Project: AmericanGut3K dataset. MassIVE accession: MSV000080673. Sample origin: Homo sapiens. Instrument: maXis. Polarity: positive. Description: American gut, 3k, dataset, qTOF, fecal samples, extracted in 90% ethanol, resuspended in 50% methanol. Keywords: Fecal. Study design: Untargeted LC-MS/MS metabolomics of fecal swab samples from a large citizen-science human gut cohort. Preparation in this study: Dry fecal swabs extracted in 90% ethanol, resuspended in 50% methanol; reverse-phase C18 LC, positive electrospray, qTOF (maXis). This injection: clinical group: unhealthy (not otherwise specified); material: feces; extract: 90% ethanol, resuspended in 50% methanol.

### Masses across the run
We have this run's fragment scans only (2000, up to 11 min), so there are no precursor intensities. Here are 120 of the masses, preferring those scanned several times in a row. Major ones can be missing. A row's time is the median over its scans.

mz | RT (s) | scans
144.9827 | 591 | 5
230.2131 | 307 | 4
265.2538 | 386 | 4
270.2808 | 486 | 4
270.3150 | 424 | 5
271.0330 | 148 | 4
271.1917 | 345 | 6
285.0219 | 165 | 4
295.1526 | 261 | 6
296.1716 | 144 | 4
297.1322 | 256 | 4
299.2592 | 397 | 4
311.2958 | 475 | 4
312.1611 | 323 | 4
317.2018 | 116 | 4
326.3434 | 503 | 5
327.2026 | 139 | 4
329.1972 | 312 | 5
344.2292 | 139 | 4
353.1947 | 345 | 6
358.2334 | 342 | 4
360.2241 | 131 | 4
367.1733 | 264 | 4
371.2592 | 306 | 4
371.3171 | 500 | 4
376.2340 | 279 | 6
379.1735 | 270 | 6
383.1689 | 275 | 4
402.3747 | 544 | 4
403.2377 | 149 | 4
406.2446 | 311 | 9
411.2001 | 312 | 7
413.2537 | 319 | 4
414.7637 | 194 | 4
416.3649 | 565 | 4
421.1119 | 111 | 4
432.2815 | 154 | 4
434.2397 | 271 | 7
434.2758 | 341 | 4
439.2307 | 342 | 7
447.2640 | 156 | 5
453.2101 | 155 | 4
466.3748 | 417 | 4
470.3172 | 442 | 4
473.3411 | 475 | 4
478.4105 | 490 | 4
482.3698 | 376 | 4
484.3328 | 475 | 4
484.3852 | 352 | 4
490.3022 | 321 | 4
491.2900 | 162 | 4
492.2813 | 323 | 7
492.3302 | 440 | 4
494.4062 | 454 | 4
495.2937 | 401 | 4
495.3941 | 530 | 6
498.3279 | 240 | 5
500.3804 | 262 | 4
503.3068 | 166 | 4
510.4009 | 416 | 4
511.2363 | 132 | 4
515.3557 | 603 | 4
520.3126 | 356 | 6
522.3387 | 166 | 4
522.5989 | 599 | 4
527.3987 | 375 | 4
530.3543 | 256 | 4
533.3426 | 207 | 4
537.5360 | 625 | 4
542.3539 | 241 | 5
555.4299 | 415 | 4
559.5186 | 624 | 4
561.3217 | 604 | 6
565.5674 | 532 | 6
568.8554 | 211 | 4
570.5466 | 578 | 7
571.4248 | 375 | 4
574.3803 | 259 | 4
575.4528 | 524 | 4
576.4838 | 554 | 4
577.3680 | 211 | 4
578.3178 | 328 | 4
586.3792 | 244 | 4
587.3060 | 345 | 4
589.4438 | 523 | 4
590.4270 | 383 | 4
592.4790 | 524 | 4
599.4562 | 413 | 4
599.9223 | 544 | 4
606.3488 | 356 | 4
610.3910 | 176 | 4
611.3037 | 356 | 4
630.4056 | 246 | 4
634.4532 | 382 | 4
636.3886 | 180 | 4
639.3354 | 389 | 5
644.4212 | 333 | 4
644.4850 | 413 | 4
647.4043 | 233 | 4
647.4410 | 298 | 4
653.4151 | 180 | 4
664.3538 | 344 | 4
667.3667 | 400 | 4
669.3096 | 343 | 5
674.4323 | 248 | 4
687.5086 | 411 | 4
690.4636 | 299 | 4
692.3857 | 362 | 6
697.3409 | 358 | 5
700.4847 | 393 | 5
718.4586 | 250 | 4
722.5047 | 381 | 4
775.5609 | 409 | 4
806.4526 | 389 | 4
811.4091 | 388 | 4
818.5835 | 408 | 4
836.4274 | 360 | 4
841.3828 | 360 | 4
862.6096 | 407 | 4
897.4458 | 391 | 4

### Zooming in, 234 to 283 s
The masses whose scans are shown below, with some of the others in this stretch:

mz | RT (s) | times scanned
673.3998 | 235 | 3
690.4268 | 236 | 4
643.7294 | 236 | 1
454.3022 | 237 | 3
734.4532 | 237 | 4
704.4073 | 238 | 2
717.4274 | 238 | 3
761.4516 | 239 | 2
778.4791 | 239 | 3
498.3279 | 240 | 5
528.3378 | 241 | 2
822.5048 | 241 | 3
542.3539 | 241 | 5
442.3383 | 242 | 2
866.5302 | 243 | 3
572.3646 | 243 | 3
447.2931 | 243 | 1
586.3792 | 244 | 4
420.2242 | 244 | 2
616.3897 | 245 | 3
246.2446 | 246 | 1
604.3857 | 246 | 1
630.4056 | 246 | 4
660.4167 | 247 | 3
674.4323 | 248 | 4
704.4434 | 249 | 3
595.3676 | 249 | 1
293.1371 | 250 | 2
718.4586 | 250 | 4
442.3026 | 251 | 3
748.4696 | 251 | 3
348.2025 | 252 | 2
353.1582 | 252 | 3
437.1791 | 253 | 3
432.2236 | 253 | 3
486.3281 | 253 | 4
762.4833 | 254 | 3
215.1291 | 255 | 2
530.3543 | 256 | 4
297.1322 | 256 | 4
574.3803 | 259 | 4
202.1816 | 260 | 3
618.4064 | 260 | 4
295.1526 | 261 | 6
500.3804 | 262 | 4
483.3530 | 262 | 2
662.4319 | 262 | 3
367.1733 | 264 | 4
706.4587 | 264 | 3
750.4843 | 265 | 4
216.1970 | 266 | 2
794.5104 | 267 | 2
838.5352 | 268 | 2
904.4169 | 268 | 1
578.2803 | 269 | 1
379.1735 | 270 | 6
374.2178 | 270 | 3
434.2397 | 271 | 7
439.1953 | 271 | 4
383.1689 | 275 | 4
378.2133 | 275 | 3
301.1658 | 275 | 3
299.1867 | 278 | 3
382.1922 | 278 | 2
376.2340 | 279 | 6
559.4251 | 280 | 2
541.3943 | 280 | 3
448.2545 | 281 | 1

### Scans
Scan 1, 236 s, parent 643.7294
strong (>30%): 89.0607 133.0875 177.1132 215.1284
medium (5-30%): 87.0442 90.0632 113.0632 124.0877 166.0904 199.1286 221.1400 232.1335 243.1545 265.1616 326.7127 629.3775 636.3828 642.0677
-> Small ions: 87.0442 C4H7O2+.

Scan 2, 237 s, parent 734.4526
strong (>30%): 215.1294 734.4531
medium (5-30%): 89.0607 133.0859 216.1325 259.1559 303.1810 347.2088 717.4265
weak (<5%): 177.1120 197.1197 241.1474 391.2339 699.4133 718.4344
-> Ion formula probably C33H68NO16+.
Peak assignments:
- 215.1294: C14H17NO+•
- 259.1559: C16H21NO2+•
- 303.1810: C15H27O6+
- 699.4133: C33H63O15+ (H2O + NH3 lost)
- 717.4265: C33H65O16+ (NH3 lost)
- 734.4531: C33H68NO16+ precursor

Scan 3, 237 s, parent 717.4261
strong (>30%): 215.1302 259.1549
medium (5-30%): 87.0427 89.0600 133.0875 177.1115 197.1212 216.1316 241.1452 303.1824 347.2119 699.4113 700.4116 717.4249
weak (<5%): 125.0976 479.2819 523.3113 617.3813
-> Ion formula C33H65O16+; adduct and structure open. A better scan would help confirm this. Some main peaks are unassigned, so the spectrum may be mixed.

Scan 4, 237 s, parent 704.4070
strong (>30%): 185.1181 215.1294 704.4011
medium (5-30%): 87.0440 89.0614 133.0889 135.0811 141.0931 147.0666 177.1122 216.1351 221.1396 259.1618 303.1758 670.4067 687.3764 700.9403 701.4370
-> Small ions: 135.0811 C9H11O+, 87.0440 C4H7O2+.

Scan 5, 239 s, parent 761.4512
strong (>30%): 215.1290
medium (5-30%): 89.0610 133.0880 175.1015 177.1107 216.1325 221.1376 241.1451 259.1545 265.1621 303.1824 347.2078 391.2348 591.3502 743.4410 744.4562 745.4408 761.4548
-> Ion formula C35H69O17+; adduct and structure open. A better scan would help confirm this.

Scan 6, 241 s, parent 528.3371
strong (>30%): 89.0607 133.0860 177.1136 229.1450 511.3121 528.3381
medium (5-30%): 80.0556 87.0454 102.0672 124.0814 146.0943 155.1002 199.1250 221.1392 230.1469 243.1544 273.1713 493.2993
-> Ion formula C24H50NO11+; adduct and structure open.
Peak assignments:
- 221.1392: C10H21O5+
- 229.1450: C15H19NO+•
- 273.1713: C17H23NO2+•
- 493.2993: C24H45O10+ (H2O + NH3 lost)
- 511.3121: C24H47O11+ (NH3 lost)
- 528.3381: C24H50NO11+ precursor

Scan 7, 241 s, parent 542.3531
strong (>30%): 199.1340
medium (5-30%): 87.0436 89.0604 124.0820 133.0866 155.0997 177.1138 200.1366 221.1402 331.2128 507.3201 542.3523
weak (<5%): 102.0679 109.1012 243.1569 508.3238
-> Ion formula probably C25H52NO11+.
Peak assignments:
- 87.0436: C4H7O2+
- 89.0604: C4H9O2+
- 199.1340: C14H17N+•
- 542.3523: C25H52NO11+ precursor

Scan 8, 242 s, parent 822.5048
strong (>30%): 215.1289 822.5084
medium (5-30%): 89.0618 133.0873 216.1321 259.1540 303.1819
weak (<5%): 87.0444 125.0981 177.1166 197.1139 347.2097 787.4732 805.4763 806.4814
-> Ion formula C37H76NO18+; adduct and structure open.
Peak assignments:
- 87.0444: C4H7O2+
- 215.1289: C14H17NO+•
- 259.1540: C13H23O5+
- 303.1819: C18H25NO3+•
- 822.5084: C37H76NO18+ precursor

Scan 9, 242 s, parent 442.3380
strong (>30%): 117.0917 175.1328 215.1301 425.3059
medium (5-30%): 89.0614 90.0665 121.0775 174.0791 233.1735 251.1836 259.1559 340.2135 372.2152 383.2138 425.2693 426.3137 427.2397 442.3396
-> Ion formula probably C21H48NO8+.

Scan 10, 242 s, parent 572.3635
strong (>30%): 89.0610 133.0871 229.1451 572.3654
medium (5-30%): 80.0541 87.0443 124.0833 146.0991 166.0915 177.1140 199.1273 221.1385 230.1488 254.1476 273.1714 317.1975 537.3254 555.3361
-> Ion formula probably C26H54NO12+. A better scan would help confirm this.
Peak assignments:
- 87.0443: C4H7O2+
- 221.1385: C10H21O5+
- 229.1451: C15H19NO+•
- 537.3254: C26H49O11+ (H2O + NH3 lost)
- 555.3361: C26H51O12+ (NH3 lost)
- 572.3654: C26H54NO12+ precursor

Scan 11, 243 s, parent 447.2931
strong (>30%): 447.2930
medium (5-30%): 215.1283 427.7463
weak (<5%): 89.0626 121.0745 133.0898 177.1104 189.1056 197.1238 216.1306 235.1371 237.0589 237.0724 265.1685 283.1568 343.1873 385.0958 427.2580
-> Ion formula probably C21H44NaO8+. This ion alone may not settle the call.

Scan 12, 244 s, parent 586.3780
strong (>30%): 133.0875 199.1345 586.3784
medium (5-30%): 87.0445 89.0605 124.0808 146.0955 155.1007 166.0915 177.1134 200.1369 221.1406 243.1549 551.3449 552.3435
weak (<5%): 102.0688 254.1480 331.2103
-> Ion formula probably C27H56NO12+. A better scan would help confirm this.
Peak assignments:
- 87.0445: C4H7O2+
- 89.0605: C4H9O2+
- 199.1345: C14H17N+•
- 221.1406: C13H19NO2+•
- 551.3449: C27H51O11+ (H2O + NH3 lost)
- 586.3784: C27H56NO12+ precursor

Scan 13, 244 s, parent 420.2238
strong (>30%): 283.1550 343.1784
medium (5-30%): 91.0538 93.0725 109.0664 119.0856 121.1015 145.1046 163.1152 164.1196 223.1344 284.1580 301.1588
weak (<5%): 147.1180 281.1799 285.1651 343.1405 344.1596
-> Ion formula probably C19H34NO9+.
Peak assignments:
- 91.0538: C7H7+
- 119.0856: C9H11+
- 121.1015: C9H13+
- 223.1344: C16H17N+•
- 283.1550: C15H23O5+

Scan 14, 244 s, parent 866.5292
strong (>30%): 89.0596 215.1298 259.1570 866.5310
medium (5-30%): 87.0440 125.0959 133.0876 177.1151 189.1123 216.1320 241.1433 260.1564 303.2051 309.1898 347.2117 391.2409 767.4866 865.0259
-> Ion formula C39H80NO19+; adduct and structure open. A better scan would help confirm this.
Peak assignments:
- 87.0440: C4H7O2+
- 89.0596: C4H9O2+
- 125.0959: C8H13O+
- 189.1123: C9H17O4+
- 215.1298: C14H17NO+•
- 241.1433: C13H21O4+
- 259.1570: C16H21NO2+•
- 260.1564: C20H20+•
- 309.1898: C14H29O7+
- 391.2409: C30H31+
- 866.5310: C39H80NO19+ precursor

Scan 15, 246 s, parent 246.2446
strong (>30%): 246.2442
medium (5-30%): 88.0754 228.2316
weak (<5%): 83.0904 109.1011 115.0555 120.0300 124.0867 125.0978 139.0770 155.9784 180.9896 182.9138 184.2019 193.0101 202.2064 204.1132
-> No annotation.

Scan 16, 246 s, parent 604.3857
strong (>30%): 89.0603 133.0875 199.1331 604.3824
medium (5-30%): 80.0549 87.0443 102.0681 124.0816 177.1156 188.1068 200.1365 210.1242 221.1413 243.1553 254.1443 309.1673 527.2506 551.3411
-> Small ions: 89.0603 C4H9O2+, 87.0443 C4H7O2+. Possible markers: 89.0603 (polyethylene glycol unit).

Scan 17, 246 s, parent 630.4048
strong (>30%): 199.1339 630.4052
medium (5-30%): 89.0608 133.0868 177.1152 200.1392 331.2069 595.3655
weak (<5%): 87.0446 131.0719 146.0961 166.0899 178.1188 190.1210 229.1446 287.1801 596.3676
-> Ion formula probably C29H60NO13+.
Peak assignments:
- 87.0446: C4H7O2+
- 199.1339: C14H17N+•
- 331.2069: C24H27O+
- 595.3655: C29H55O12+ (H2O + NH3 lost)
- 630.4052: C29H60NO13+ precursor

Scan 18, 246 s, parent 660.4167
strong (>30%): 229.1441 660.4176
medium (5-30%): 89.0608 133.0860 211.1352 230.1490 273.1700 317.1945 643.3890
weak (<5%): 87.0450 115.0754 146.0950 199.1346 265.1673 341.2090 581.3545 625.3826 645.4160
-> Ion C30H62NO14+, likely [M+NH4]+ of C30H58O14; structure open.
Peak assignments:
- 229.1441: C12H21O4+
- 273.1700: C14H25O5+
- 317.1945: C16H29O6+
- 643.3890: C30H59O14+ (NH3 lost)
- 660.4176: C30H62NO14+ precursor
Ranked candidates for C30H58O14 [M+NH4]+:
- 0.11 O=C(CCCCCCCCC(=O)OCCOCCOCCOCCOCCO)OCCOCCOCCOCCOCCO (in silico)
- 0.05 O=C(O)CCCCCCCCC(=O)OCCOCCOCCOCCOCCOCCOCCOCCOCCOCCO (in silico)
- 0.84 none of these

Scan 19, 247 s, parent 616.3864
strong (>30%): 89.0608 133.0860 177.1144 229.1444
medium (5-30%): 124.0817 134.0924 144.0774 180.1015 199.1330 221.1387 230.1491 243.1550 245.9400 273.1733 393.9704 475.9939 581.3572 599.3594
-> Ion formula probably C28H58NO13+. A better scan would help confirm this.
Peak assignments:
- 180.1015: C10H14NO2+
- 199.1330: C11H19O3+
- 221.1387: C10H21O5+
- 229.1444: C12H21O4+
- 273.1733: C17H23NO2+•
- 599.3594: C28H55O13+ (NH3 lost)

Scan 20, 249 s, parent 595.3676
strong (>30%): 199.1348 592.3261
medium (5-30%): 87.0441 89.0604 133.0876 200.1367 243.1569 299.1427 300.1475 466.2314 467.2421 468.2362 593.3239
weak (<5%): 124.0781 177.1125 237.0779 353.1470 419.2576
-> Small ions: 89.0604 C4H9O2+, 87.0441 C4H7O2+.

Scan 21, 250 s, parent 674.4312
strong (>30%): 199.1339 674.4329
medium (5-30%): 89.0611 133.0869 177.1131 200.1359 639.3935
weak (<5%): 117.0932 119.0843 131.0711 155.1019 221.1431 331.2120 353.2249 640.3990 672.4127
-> Ion formula probably C31H64NO14+. A better scan would help confirm this.
Peak assignments:
- 199.1339: C14H17N+•
- 331.2120: C17H31O6+
- 353.2249: C27H29+
- 639.3935: C31H59O13+ (H2O + NH3 lost)
- 674.4329: C31H64NO14+ precursor

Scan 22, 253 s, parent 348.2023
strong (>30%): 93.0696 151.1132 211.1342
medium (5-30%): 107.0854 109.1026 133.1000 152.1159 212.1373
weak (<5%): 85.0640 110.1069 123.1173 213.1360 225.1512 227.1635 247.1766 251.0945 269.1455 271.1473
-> Ion formula C16H30NO7+; adduct and structure open.
Peak assignments:
- 85.0640: C5H9O+
- 93.0696: C7H9+
- 107.0854: C8H11+
- 123.1173: C9H15+
- 211.1342: C15H17N+•
- 227.1635: C13H23O3+

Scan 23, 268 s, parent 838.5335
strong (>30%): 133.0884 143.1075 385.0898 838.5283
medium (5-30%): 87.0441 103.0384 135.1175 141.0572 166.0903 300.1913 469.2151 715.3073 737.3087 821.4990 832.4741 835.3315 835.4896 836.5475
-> Small ions: 135.1175 C10H15+, 103.0384 C4H7O3+, 87.0441 C4H7O2+.

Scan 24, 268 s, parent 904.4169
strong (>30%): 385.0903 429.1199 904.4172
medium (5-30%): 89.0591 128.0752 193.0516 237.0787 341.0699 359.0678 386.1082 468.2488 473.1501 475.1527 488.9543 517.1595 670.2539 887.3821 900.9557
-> Ion formula probably C42H66NO20+.
Peak assignments:
- 89.0591: C4H9O2+
- 193.0516: C13H7NO+•
- 237.0787: C15H11NO2+•
- 341.0699: C11H17O12+
- 385.0903: C20H17O8+
- 386.1082: C16H20NO10+
- 475.1527: C31H23O5+
- 517.1595: C15H33O19+
- 670.2539: C27H44NO18+
- 904.4172: C42H66NO20+ precursor

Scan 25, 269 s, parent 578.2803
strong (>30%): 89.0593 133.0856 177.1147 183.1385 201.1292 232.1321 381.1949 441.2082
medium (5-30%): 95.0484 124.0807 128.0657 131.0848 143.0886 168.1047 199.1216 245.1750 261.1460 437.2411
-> Ion formula probably C26H44NO13+.
Peak assignments:
- 89.0593: C4H9O2+
- 95.0484: C6H7O+
- 131.0848: C10H11+
- 183.1385: C11H19O2+
- 232.1321: C14H18NO2+
- 245.1750: C13H25O4+
- 381.1949: C23H27NO4+•
- 437.2411: C23H35NO7+•
- 441.2082: C22H33O9+

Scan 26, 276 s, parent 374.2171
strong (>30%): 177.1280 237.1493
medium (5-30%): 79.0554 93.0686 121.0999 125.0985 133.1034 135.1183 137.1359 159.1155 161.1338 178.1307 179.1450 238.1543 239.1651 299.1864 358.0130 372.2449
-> Ion C18H32NO7+, likely [M+NH4]+ of C18H28O7; structure open.
Peak assignments:
- 93.0686: C7H9+
- 121.0999: C9H13+
- 159.1155: C12H15+
- 177.1280: C12H17O+
- 237.1493: C14H21O3+
- 239.1651: C14H23O3+
- 299.1864: C16H27O5+ (C2H5NO2 lost)

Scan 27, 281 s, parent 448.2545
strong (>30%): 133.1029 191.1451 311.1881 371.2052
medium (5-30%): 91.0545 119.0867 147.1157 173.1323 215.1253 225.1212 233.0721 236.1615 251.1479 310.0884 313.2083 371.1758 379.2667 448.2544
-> Ion formula probably C21H38NO9+. A better scan would help confirm this. Some main peaks are unassigned, so the spectrum may be mixed.

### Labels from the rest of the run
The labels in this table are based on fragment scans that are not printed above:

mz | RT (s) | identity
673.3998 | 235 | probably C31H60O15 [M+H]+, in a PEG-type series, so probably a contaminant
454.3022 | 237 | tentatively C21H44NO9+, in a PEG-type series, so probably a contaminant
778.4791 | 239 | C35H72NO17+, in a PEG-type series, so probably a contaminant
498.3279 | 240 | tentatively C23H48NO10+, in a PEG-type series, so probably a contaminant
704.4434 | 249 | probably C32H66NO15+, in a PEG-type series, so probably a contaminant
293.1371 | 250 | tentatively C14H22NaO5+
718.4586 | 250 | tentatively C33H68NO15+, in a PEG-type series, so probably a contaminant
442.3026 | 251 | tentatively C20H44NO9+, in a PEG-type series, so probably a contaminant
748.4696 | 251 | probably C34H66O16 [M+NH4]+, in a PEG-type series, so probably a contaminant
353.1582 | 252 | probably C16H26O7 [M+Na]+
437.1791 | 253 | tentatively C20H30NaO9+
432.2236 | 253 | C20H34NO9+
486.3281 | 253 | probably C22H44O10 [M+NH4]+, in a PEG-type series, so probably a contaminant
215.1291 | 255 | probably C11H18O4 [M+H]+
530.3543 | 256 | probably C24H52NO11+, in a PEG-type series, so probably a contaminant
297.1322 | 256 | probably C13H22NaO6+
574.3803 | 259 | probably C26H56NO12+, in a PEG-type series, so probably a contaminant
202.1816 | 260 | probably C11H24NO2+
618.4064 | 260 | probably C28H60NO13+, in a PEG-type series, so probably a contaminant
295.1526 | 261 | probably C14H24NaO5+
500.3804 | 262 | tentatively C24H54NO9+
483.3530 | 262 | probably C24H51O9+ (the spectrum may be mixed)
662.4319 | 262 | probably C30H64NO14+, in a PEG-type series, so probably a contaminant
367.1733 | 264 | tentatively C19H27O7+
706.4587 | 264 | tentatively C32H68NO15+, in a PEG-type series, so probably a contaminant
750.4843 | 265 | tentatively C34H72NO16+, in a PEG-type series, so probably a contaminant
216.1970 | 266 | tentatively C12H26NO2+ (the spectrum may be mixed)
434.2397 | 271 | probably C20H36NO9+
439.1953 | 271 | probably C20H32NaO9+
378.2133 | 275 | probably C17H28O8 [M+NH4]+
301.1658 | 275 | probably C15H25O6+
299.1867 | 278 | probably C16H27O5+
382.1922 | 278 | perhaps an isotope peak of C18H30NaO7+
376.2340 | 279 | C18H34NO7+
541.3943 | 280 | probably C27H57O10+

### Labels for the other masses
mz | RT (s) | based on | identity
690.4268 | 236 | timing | probably [M+NH4]+ of the molecule that gives 673.3998 (C31H60O15), in a PEG-type series, so probably a contaminant
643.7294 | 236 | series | probably a PEG-type polymer or detergent, one of a series 44.026 Da apart in neutral mass
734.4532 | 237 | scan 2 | tentatively C33H68NO16+, in a PEG-type series, so probably a contaminant
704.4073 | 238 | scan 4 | not assigned
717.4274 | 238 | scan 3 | probably C33H65O16+ (the spectrum may be mixed), in a PEG-type series, so probably a contaminant
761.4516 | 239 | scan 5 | probably C35H69O17+, in a PEG-type series, so probably a contaminant
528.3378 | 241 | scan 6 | C24H50NO11+, in a PEG-type series, so probably a contaminant
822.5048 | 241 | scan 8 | C37H76NO18+, in a PEG-type series, so probably a contaminant
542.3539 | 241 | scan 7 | tentatively C25H52NO11+, in a PEG-type series, so probably a contaminant
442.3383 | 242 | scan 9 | tentatively C21H48NO8+
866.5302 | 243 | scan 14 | probably C39H80NO19+, in a PEG-type series, so probably a contaminant
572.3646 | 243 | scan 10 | tentatively C26H54NO12+, in a PEG-type series, so probably a contaminant
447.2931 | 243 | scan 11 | tentatively C21H44NaO8+
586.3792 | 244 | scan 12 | tentatively C27H56NO12+, in a PEG-type series, so probably a contaminant
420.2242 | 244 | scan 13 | tentatively C19H34NO9+
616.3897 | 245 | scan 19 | tentatively C28H58NO13+, in a PEG-type series, so probably a contaminant
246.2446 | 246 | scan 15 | not assigned
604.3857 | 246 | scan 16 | not assigned
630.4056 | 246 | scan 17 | tentatively C29H60NO13+, in a PEG-type series, so probably a contaminant
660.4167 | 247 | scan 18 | probably C30H58O14 [M+NH4]+, in a PEG-type series, so probably a contaminant
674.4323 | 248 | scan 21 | tentatively C31H64NO14+, in a PEG-type series, so probably a contaminant
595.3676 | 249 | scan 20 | not assigned
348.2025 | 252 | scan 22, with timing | probably [M+NH4]+ of the molecule that gives 353.1582 (C16H26O7)
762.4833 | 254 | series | probably a PEG-type polymer or detergent, one of a series 44.026 Da apart in neutral mass
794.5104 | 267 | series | probably a PEG-type polymer or detergent, one of a series 44.026 Da apart in neutral mass
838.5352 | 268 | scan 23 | not assigned
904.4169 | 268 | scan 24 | tentatively C42H66NO20+
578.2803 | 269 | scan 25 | tentatively C26H44NO13+
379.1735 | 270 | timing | probably [M+Na]+ of the molecule that gives 374.2178 (C18H28O7)
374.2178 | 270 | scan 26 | probably C18H28O7 [M+NH4]+
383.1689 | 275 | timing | probably [M+Na]+ of the molecule that gives 378.2133 (C17H28O8)
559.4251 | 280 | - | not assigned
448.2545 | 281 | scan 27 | tentatively C21H38NO9+ (the spectrum may be mixed)

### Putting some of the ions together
- At 235 s, 2 masses probably come from one molecule, C31H60O15, in a PEG-type series, so probably a contaminant: 673.3998 [M+H]+ and 690.4268 [M+NH4]+.
- At 252 s, 2 masses probably come from one molecule, C16H26O7: 353.1582 [M+Na]+ and 348.2025 [M+NH4]+.
- At 270 s, 2 masses probably come from one molecule, C18H28O7: 374.2178 [M+NH4]+ and 379.1735 [M+Na]+.
- At 275 s, 2 masses probably come from one molecule, C17H28O8: 378.2133 [M+NH4]+ and 383.1689 [M+Na]+.